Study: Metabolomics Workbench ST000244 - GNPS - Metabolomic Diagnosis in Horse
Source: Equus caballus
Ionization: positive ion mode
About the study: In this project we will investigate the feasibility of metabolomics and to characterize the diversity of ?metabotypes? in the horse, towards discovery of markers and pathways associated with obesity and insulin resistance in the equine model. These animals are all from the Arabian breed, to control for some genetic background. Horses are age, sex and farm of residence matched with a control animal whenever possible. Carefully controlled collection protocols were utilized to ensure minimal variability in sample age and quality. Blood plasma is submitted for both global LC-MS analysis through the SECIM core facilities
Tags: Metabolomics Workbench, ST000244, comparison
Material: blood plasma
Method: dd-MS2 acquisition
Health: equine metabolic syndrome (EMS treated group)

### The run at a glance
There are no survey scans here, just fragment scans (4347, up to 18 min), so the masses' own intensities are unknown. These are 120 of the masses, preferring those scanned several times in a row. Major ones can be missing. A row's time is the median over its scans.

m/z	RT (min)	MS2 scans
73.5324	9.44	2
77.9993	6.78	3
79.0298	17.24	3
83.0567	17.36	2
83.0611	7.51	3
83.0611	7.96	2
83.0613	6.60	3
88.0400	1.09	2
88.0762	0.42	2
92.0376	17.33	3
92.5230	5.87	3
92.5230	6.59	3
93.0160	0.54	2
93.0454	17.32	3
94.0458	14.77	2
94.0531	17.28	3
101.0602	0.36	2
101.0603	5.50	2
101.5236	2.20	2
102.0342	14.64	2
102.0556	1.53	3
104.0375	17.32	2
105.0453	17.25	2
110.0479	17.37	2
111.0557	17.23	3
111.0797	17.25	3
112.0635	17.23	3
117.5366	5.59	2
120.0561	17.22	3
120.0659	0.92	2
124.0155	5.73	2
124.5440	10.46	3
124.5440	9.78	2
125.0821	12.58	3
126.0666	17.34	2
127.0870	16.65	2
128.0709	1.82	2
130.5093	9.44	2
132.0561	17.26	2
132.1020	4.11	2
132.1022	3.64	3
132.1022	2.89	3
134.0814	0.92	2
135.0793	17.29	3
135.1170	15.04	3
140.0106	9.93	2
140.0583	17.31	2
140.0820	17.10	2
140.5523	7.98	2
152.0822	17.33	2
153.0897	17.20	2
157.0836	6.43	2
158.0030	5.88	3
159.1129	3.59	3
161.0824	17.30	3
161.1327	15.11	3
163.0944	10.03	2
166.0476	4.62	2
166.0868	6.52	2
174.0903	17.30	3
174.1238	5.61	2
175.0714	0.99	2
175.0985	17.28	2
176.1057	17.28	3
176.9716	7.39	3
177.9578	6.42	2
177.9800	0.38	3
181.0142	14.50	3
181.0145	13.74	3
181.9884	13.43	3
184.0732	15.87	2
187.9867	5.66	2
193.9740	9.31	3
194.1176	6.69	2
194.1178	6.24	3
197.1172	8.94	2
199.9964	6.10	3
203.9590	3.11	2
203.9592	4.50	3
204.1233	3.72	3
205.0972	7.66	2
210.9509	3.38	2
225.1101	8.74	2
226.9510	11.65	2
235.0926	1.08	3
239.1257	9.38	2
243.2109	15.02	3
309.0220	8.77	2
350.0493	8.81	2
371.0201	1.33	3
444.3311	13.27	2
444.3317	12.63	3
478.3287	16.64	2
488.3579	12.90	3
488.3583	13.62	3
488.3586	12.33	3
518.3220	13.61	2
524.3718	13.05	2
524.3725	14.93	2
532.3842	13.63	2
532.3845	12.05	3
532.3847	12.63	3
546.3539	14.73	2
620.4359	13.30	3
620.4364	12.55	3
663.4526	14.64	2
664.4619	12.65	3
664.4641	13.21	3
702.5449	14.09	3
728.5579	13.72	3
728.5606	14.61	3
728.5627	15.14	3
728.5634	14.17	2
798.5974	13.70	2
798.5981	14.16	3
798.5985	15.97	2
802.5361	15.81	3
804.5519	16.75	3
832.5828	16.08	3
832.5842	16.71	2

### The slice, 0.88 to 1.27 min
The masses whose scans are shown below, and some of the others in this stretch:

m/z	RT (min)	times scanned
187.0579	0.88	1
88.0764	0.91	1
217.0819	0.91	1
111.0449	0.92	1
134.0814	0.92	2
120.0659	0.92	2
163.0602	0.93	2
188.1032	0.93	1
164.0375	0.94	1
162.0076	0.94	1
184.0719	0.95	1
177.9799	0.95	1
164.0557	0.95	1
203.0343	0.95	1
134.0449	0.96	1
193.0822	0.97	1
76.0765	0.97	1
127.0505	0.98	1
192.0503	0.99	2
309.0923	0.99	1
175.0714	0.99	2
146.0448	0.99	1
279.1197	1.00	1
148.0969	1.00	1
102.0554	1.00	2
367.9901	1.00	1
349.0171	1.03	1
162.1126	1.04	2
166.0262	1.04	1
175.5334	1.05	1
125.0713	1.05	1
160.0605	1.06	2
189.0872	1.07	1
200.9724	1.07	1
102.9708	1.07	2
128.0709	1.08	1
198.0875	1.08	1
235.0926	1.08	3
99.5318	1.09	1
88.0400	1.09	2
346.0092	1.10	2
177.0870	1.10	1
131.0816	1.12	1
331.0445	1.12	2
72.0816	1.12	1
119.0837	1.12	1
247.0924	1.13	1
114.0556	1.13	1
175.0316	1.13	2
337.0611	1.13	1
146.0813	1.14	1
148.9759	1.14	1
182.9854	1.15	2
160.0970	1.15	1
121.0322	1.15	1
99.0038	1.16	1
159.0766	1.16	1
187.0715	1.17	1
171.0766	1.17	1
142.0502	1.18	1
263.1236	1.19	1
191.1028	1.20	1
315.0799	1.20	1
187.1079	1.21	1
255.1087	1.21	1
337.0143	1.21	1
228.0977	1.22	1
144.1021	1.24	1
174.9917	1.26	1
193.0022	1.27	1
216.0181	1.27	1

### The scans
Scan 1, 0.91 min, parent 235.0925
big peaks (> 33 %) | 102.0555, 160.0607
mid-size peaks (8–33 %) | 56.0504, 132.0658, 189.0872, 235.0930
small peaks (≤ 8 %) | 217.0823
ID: [M+H]+ of C8H14N2O6, probably Ethylenediaminetriacetic acid, O=C(O)CNCCN(CC(=O)O)CC(=O)O. Likely class: Carboxylic acids and derivatives.
Ranked candidates for C8H14N2O6 [M+H]+: Ethylenediaminetriacetic acid, O=C(O)CNCCN(CC(=O)O)CC(=O)O (71%); not listed (29%)
Assigned peaks: 235.0930 precursor; 217.0823 C8H13N2O5+ (H2O lost); 189.0872 C7H13N2O4+ (CH2O2 lost); 160.0607 C6H10NO4+ (C2H5NO2 lost); 132.0658 C5H10NO3+; 102.0555 C4H8NO2+; 56.0504 C3H6N+

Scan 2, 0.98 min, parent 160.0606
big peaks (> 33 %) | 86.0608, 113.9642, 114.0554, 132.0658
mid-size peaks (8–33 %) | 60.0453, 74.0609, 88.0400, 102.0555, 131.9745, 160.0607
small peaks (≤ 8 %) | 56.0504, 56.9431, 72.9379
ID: The ion is C6H10NO4+. Likely class: Carboxylic acids and derivatives.
Assigned peaks: 160.0607 precursor; 132.0658 C5H10NO3+ (CO lost); 114.0554 C5H8NO2+ (CH2O2 lost); 102.0555 C4H8NO2+ (C2H2O2 lost); 88.0400 C3H6NO2+ (C3H4O2 lost); 86.0608 C4H8NO+ (C2H2O3 lost); 74.0609 C3H8NO+ (C3H2O3 lost); 60.0453 C2H6NO+; 56.0504 C3H6N+

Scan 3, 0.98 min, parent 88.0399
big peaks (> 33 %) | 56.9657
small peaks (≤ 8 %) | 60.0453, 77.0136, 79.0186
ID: Best ion formula, uncertain: C3H6NO2+. Some main peaks are unassigned, so the spectrum may be mixed.

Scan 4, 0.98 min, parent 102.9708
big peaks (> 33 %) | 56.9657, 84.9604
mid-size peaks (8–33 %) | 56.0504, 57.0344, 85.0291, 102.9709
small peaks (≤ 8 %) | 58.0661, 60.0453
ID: Losses from the precursor: H2O to 84.9604, CH2O2 to 56.9657.

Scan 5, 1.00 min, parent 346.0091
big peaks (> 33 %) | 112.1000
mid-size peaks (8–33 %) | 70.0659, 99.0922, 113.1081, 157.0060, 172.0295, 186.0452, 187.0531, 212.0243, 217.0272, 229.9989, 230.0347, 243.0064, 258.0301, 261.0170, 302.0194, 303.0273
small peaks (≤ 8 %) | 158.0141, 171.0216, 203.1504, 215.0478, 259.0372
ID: Losses from the precursor: CO2 to 302.0194. By mass alone: 113.1081 C6H13N2+, 99.0922 C5H11N2+, 70.0659 C4H8N+. Often a marker: 70.0659 (proline immonium); isomers are possible.

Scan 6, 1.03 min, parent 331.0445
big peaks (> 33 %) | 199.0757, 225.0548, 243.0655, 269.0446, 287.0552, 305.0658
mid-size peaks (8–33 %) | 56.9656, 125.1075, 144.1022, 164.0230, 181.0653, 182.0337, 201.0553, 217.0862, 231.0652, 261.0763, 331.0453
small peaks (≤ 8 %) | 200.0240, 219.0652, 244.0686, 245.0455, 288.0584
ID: Losses from the precursor: CO2 to 287.0552. By mass alone: 125.1075 C7H13N2+. Formula candidates: C10H12N4O7P+ 0.18.

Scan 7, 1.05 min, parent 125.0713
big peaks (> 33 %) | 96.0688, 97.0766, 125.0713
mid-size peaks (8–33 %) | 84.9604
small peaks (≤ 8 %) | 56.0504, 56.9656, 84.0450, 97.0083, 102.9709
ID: Best ion formula, uncertain: C6H9N2O+.
Assigned peaks: 125.0713 precursor; 97.0766 C5H9N2+ (CO lost); 84.0450 C4H6NO+ (C2H3N lost); 56.0504 C3H6N+ (C3H3NO lost)

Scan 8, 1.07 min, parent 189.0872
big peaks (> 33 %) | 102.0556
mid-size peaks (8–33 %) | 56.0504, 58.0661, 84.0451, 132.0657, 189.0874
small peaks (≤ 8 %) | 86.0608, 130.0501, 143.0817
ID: The ion is C7H13N2O4+. Likely class: Carboxylic acids and derivatives. Possibly formed in the source.
Assigned peaks: 189.0874 precursor; 143.0817 C6H11N2O2+ (CH2O2 lost); 132.0657 C5H10NO3+ (C2H3NO lost); 130.0501 C5H8NO3+ (C2H5NO lost); 102.0556 C4H8NO2+ (C3H5NO2 lost); 86.0608 C4H8NO+; 84.0451 C4H6NO+; 58.0661 C3H8N+; 56.0504 C3H6N+

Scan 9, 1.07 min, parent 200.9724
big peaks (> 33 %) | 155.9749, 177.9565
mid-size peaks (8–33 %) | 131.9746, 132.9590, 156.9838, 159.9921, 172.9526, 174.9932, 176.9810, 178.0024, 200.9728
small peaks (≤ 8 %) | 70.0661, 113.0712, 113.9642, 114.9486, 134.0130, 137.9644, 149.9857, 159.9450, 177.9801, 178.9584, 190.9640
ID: Likely inorganic or metal-containing ion.

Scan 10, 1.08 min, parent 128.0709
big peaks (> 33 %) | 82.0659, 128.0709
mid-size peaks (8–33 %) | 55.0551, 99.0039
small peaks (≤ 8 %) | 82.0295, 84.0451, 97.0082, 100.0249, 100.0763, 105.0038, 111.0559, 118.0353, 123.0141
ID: The ion is C6H10NO2+.
Assigned peaks: 128.0709 precursor; 100.0763 C5H10NO+ (CO lost); 84.0451 C4H6NO+ (C2H4O lost); 82.0659 C5H8N+ (CH2O2 lost); 82.0295 C4H4NO+ (C2H6O lost); 55.0551 C4H7+ (C2H3NO2 lost)

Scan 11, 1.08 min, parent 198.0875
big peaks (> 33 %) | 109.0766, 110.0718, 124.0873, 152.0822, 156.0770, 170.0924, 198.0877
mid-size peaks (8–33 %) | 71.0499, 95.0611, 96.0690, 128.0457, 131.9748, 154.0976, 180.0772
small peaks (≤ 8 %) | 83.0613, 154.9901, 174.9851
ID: C8H12N3O3+; most likely C8H11N3O3 as [M+H]+. No structure assigned. Likely class: Carboxylic acids and derivatives.
Assigned peaks: 198.0877 precursor; 180.0772 C8H10N3O2+ (H2O lost); 170.0924 C7H12N3O2+ (CO lost); 156.0770 C6H10N3O2+ (C2H2O lost); 154.0976 C7H12N3O+ (CO2 lost); 152.0822 C7H10N3O+ (CH2O2 lost); 128.0457 C4H6N3O2+ (C4H6O lost); 124.0873 C6H10N3+ (C2H2O3 lost); 110.0718 C5H8N3+ (C3H4O3 lost); 109.0766 C6H9N2+ (C2H3NO3 lost); 95.0611 C5H7N2+; 83.0613 C4H7N2+; 71.0499 C4H7O+

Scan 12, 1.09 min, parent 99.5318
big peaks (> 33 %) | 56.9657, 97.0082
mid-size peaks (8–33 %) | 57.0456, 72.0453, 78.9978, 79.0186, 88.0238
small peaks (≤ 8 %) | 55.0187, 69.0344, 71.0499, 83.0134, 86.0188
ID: Unknown.

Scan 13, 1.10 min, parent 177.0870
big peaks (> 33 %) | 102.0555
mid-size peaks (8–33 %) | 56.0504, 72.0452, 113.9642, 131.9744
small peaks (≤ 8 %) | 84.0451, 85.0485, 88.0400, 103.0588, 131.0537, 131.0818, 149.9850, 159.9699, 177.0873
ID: [M+H]+ of C6H12N2O4; best candidate, uncertain: Ethylenediaminediacetic acid, O=C(O)CNCCNCC(=O)O. Likely class: Carboxylic acids and derivatives.
Ranked candidates for C6H12N2O4 [M+H]+: Ethylenediaminediacetic acid, O=C(O)CNCCNCC(=O)O (67%); 2-[2-aminoethyl(carboxymethyl)amino]acetic acid, NCCN(CC(=O)O)CC(=O)O (11%); not listed (22%)
Assigned peaks: 177.0873 precursor; 131.0818 C5H11N2O2+ (CH2O2 lost); 102.0555 C4H8NO2+ (C2H5NO2 lost); 88.0400 C3H6NO2+ (C3H7NO2 lost); 84.0451 C4H6NO+ (C2H7NO3 lost); 72.0452 C3H6NO+; 56.0504 C3H6N+

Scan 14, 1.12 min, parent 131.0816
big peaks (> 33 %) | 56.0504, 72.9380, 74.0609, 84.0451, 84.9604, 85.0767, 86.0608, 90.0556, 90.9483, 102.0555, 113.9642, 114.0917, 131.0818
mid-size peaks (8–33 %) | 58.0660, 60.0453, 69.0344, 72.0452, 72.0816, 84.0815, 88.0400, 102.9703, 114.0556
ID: The ion is C5H11N2O2+.
Assigned peaks: 131.0818 precursor; 114.0556 C5H8NO2+ (NH3 lost); 102.0555 C4H8NO2+ (CH3N lost); 90.0556 C3H8NO2+ (C2H3N lost); 88.0400 C3H6NO2+ (C2H5N lost); 86.0608 C4H8NO+ (CH3NO lost); 85.0767 C4H9N2+ (CH2O2 lost); 84.0451 C4H6NO+ (CH5NO lost); 74.0609 C3H8NO+ (C2H3NO lost); 72.0816 C4H10N+ (CHNO2 lost); 72.0452 C3H6NO+ (C2H5NO lost); 69.0344 C4H5O+ (CH6N2O lost); 60.0453 C2H6NO+ (C3H5NO lost); 58.0660 C3H8N+ (C2H3NO2 lost); 56.0504 C3H6N+ (C2H5NO2 lost)

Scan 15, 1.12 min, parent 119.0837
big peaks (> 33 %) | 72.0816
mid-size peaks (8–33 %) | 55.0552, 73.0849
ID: By mass alone: 72.0816 C4H10N+, 55.0552 C4H7+.

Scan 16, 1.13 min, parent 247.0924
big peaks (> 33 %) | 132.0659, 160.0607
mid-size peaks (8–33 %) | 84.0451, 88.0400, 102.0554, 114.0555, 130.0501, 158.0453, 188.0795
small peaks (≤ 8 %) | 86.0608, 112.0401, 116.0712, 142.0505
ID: The ion is C9H15N2O6+. Likely class: Carboxylic acids and derivatives.
Ranked candidates: O=C(O)CN(CO)CCN(CC(=O)O)CC(=O)O as [M+H-H2O]+ (17%); C=[N+](CCN(CC(=O)O)CC(=O)O)CC(=O)O as [M]+ (6%); not listed (77%)
Assigned peaks: 160.0607 C6H10NO4+ (C3H5NO2 lost); 158.0453 C6H8NO4+ (C3H7NO2 lost); 142.0505 C6H8NO3+; 132.0659 C5H10NO3+; 130.0501 C5H8NO3+; 116.0712 C5H10NO2+; 114.0555 C5H8NO2+; 112.0401 C5H6NO2+; 102.0554 C4H8NO2+; 88.0400 C3H6NO2+; 86.0608 C4H8NO+; 84.0451 C4H6NO+

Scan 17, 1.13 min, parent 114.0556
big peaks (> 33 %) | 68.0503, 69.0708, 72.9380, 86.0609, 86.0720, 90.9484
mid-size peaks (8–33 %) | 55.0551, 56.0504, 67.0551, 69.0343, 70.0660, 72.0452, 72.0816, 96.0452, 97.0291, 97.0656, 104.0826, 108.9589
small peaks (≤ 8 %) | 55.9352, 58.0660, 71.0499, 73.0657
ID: The ion is C5H8NO2+.

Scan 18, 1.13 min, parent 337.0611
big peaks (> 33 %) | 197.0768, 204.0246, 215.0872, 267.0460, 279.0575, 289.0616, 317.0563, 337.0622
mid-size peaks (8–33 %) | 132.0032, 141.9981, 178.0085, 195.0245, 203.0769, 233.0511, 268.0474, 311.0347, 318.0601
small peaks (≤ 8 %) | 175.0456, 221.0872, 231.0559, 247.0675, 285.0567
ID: Losses from the precursor: HF to 317.0563.

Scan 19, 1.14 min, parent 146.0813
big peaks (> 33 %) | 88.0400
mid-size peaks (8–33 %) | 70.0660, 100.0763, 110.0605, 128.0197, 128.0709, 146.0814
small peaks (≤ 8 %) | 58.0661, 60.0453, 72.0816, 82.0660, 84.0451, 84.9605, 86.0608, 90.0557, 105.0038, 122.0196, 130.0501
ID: C6H12NO3+; most likely C6H11NO3 as [M+H]+. No structure assigned.
Assigned peaks: 146.0814 precursor; 130.0501 C5H8NO3+ (CH4 lost); 128.0709 C6H10NO2+ (H2O lost); 110.0605 C6H8NO+ (2 H2O lost); 100.0763 C5H10NO+ (CH2O2 lost); 90.0557 C3H8NO2+ (C3H4O lost); 88.0400 C3H6NO2+ (C3H6O lost); 86.0608 C4H8NO+ (C2H4O2 lost); 84.0451 C4H6NO+ (C2H6O2 lost); 82.0660 C5H8N+ (CH2O2 + H2O lost); 72.0816 C4H10N+ (C2H2O3 lost); 70.0660 C4H8N+ (C2H4O3 lost); 60.0453 C2H6NO+ (C4H6O2 lost); 58.0661 C3H8N+ (C3H4O3 lost)

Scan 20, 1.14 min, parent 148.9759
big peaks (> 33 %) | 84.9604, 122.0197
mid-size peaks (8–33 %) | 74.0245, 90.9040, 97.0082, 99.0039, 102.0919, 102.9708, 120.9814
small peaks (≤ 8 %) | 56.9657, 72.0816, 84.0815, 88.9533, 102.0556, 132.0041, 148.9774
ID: Likely inorganic or metal-containing ion.

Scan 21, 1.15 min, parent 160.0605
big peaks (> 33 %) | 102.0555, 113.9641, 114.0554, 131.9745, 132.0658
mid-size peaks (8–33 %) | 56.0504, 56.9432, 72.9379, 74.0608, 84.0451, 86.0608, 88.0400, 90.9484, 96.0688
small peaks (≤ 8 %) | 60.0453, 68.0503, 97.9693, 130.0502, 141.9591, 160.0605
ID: Comes out with scan 13, and the two masses fit one molecule, C6H12N2O4, as [M+H]+ there and [M+H-NH3]+ here. The ion is then C6H10NO4+.
Assigned peaks: 160.0605 precursor; 132.0658 C5H10NO3+ (CO lost); 130.0502 C5H8NO3+ (CH2O lost); 114.0554 C5H8NO2+ (CH2O2 lost); 102.0555 C4H8NO2+ (C2H2O2 lost); 88.0400 C3H6NO2+ (C3H4O2 lost); 86.0608 C4H8NO+ (C2H2O3 lost); 84.0451 C4H6NO+ (C2H4O3 lost); 74.0608 C3H8NO+ (C3H2O3 lost); 68.0503 C4H6N+ (C2H4O4 lost); 60.0453 C2H6NO+; 56.0504 C3H6N+

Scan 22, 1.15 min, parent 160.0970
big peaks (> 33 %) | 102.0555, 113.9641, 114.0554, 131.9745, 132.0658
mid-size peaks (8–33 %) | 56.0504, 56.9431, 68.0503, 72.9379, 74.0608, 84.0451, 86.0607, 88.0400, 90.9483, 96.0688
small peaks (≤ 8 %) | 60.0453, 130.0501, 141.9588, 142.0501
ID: The ion is C7H14NO3+.
Assigned peaks: 132.0658 C5H10NO3+ (C2H4 lost); 130.0501 C5H8NO3+ (C2H6 lost); 114.0554 C5H8NO2+ (C2H6O lost); 102.0555 C4H8NO2+ (C3H6O lost); 88.0400 C3H6NO2+ (C4H8O lost); 86.0607 C4H8NO+ (C3H6O2 lost); 84.0451 C4H6NO+ (C3H8O2 lost); 74.0608 C3H8NO+ (C4H6O2 lost); 68.0503 C4H6N+ (C3H8O3 lost); 60.0453 C2H6NO+; 56.0504 C3H6N+

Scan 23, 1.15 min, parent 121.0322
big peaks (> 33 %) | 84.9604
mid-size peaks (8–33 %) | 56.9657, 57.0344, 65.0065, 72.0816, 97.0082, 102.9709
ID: By mass alone: 57.0344 C3H5O+.

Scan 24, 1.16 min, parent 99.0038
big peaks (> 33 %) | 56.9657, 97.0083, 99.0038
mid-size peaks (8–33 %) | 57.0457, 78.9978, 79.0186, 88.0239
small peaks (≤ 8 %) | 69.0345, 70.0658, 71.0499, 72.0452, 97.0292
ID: Losses from the precursor: HF to 78.9978.

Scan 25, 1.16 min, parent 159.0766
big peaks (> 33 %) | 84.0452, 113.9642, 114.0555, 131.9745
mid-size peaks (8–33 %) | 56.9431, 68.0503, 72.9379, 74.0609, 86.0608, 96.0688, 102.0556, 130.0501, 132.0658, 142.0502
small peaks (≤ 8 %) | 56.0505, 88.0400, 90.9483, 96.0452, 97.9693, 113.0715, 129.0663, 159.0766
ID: Comes out with scan 13, and the two masses fit one molecule, C6H12N2O4, as [M+H]+ there and [M+H-H2O]+ here. So this ion is probably C6H11N2O3+.
Assigned peaks: 159.0766 precursor; 142.0502 C6H8NO3+ (NH3 lost); 132.0658 C5H10NO3+ (HCN lost); 130.0501 C5H8NO3+ (CH3N lost); 129.0663 C5H9N2O2+ (CH2O lost); 114.0555 C5H8NO2+ (CH3NO lost); 113.0715 C5H9N2O+ (CH2O2 lost); 102.0556 C4H8NO2+ (C2H3NO lost); 96.0452 C5H6NO+ (CH5NO2 lost); 88.0400 C3H6NO2+ (C3H5NO lost); 86.0608 C4H8NO+ (C2H3NO2 lost); 84.0452 C4H6NO+ (C2H5NO2 lost); 74.0609 C3H8NO+ (C3H3NO2 lost); 68.0503 C4H6N+ (C2H5NO3 lost); 56.0505 C3H6N+

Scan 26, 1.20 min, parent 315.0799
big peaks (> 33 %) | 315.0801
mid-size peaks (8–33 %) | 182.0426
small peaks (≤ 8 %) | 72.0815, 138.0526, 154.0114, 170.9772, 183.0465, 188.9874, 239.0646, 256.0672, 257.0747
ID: Level 2: EDTA | C10H16N2O8 | [M+Na]+ | O=C(O)CN(CCN(CC(=O)O)CC(=O)O)CC(=O)O. Belongs to Organic acids and derivatives / Carboxylic acids and derivatives.
Assigned peaks: 315.0801 precursor; 257.0747 C8H14N2NaO6+ (C2H2O2 lost); 239.0646 C8H12N2NaO5+ (C2H4O3 lost); 182.0426 C6H9NNaO4+; 154.0114 C4H5NNaO4+; 138.0526 C5H9NNaO2+; 72.0815 C4H10N+

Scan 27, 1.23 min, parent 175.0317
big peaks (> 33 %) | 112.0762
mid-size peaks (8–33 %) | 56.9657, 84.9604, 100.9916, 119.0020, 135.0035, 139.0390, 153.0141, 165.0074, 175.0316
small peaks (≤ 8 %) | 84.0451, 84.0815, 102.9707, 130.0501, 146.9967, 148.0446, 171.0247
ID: Not annotated.

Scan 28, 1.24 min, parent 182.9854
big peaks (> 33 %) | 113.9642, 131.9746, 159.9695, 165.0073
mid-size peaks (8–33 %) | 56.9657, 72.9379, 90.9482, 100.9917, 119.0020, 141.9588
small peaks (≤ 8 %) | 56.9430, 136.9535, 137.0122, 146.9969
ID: Likely inorganic or metal-containing ion.

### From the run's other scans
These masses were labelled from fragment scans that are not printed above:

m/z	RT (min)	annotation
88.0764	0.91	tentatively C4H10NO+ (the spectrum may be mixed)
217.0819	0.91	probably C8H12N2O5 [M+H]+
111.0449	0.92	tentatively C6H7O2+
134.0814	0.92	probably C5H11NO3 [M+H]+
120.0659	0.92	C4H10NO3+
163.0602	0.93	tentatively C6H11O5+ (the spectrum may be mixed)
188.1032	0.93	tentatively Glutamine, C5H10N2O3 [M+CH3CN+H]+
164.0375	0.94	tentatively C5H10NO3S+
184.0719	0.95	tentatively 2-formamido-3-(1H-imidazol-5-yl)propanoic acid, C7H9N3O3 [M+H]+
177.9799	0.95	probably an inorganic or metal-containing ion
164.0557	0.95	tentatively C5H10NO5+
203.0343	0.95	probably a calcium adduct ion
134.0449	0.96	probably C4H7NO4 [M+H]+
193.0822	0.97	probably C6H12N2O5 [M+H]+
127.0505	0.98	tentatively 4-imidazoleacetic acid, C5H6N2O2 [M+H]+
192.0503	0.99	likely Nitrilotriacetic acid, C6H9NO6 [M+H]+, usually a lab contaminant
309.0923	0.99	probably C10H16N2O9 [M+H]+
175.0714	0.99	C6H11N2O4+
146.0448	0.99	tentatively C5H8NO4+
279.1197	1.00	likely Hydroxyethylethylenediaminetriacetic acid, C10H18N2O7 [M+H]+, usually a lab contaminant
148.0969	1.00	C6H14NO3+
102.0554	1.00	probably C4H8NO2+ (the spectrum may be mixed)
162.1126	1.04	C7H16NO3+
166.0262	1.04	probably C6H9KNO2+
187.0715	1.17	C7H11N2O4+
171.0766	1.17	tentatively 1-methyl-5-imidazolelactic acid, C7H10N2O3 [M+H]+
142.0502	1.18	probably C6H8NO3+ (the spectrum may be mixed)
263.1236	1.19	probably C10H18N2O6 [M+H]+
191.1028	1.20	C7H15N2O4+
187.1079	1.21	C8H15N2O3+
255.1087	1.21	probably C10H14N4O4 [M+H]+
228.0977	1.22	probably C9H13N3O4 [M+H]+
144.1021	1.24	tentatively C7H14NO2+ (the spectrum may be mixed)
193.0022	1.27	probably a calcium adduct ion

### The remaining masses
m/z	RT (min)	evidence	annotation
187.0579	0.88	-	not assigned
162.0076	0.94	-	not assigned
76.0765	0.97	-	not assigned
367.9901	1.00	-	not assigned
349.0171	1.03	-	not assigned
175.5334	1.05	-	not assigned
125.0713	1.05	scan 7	tentatively C6H9N2O+
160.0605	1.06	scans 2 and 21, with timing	probably [M+H-NH3]+ of the molecule that gives 177.0870 (tentatively Ethylenediaminediacetic acid)
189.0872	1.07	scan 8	C7H13N2O4+
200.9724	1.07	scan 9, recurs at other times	probably an inorganic or metal-containing ion (perhaps background, or a peak's tail)
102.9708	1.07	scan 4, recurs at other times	not assigned (perhaps background, or a peak's tail)
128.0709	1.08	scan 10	C6H10NO2+
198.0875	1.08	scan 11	probably C8H11N3O3 [M+H]+
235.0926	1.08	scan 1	likely Ethylenediaminetriacetic acid, C8H14N2O6 [M+H]+
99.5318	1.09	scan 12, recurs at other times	not assigned (perhaps background, or a peak's tail)
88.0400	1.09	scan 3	tentatively C3H6NO2+ (the spectrum may be mixed)
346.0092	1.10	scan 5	not assigned
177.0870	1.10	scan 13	tentatively Ethylenediaminediacetic acid, C6H12N2O4 [M+H]+
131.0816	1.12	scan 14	C5H11N2O2+
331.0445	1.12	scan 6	not assigned
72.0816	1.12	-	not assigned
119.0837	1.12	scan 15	not assigned
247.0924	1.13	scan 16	C9H15N2O6+
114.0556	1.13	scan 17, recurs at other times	probably C5H8NO2+ (perhaps background, or a peak's tail)
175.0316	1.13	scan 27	not assigned
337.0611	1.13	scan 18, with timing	probably [M+2Na-H]+ of the molecule that gives 315.0799 (putatively EDTA), usually a lab contaminant
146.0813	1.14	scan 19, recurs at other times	probably C6H11NO3 [M+H]+ (perhaps background, or a peak's tail)
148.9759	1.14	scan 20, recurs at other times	probably an inorganic or metal-containing ion (perhaps background, or a peak's tail)
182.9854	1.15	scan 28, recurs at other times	probably an inorganic or metal-containing ion (perhaps background, or a peak's tail)
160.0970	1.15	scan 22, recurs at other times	C7H14NO3+ (perhaps background, or a peak's tail)
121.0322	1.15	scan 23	not assigned
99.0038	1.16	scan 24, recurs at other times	not assigned (perhaps background, or a peak's tail)
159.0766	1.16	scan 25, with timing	probably [M+H-H2O]+ of the molecule that gives 177.0870 (tentatively Ethylenediaminediacetic acid)
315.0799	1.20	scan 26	putatively EDTA, C10H16N2O8 [M+Na]+, usually a lab contaminant
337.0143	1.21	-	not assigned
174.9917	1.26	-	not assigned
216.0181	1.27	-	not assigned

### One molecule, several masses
- At 1.10 min, 3 masses probably come from one molecule, tentatively Ethylenediaminediacetic acid (C6H12N2O4): 177.0870 [M+H]+, 159.0766 [M+H-H2O]+ and 160.0605 [M+H-NH3]+.
- At 1.20 min, 2 masses probably come from one molecule, putatively EDTA (C10H16N2O8), usually a lab contaminant: 315.0799 [M+Na]+ and 337.0611 [M+2Na-H]+.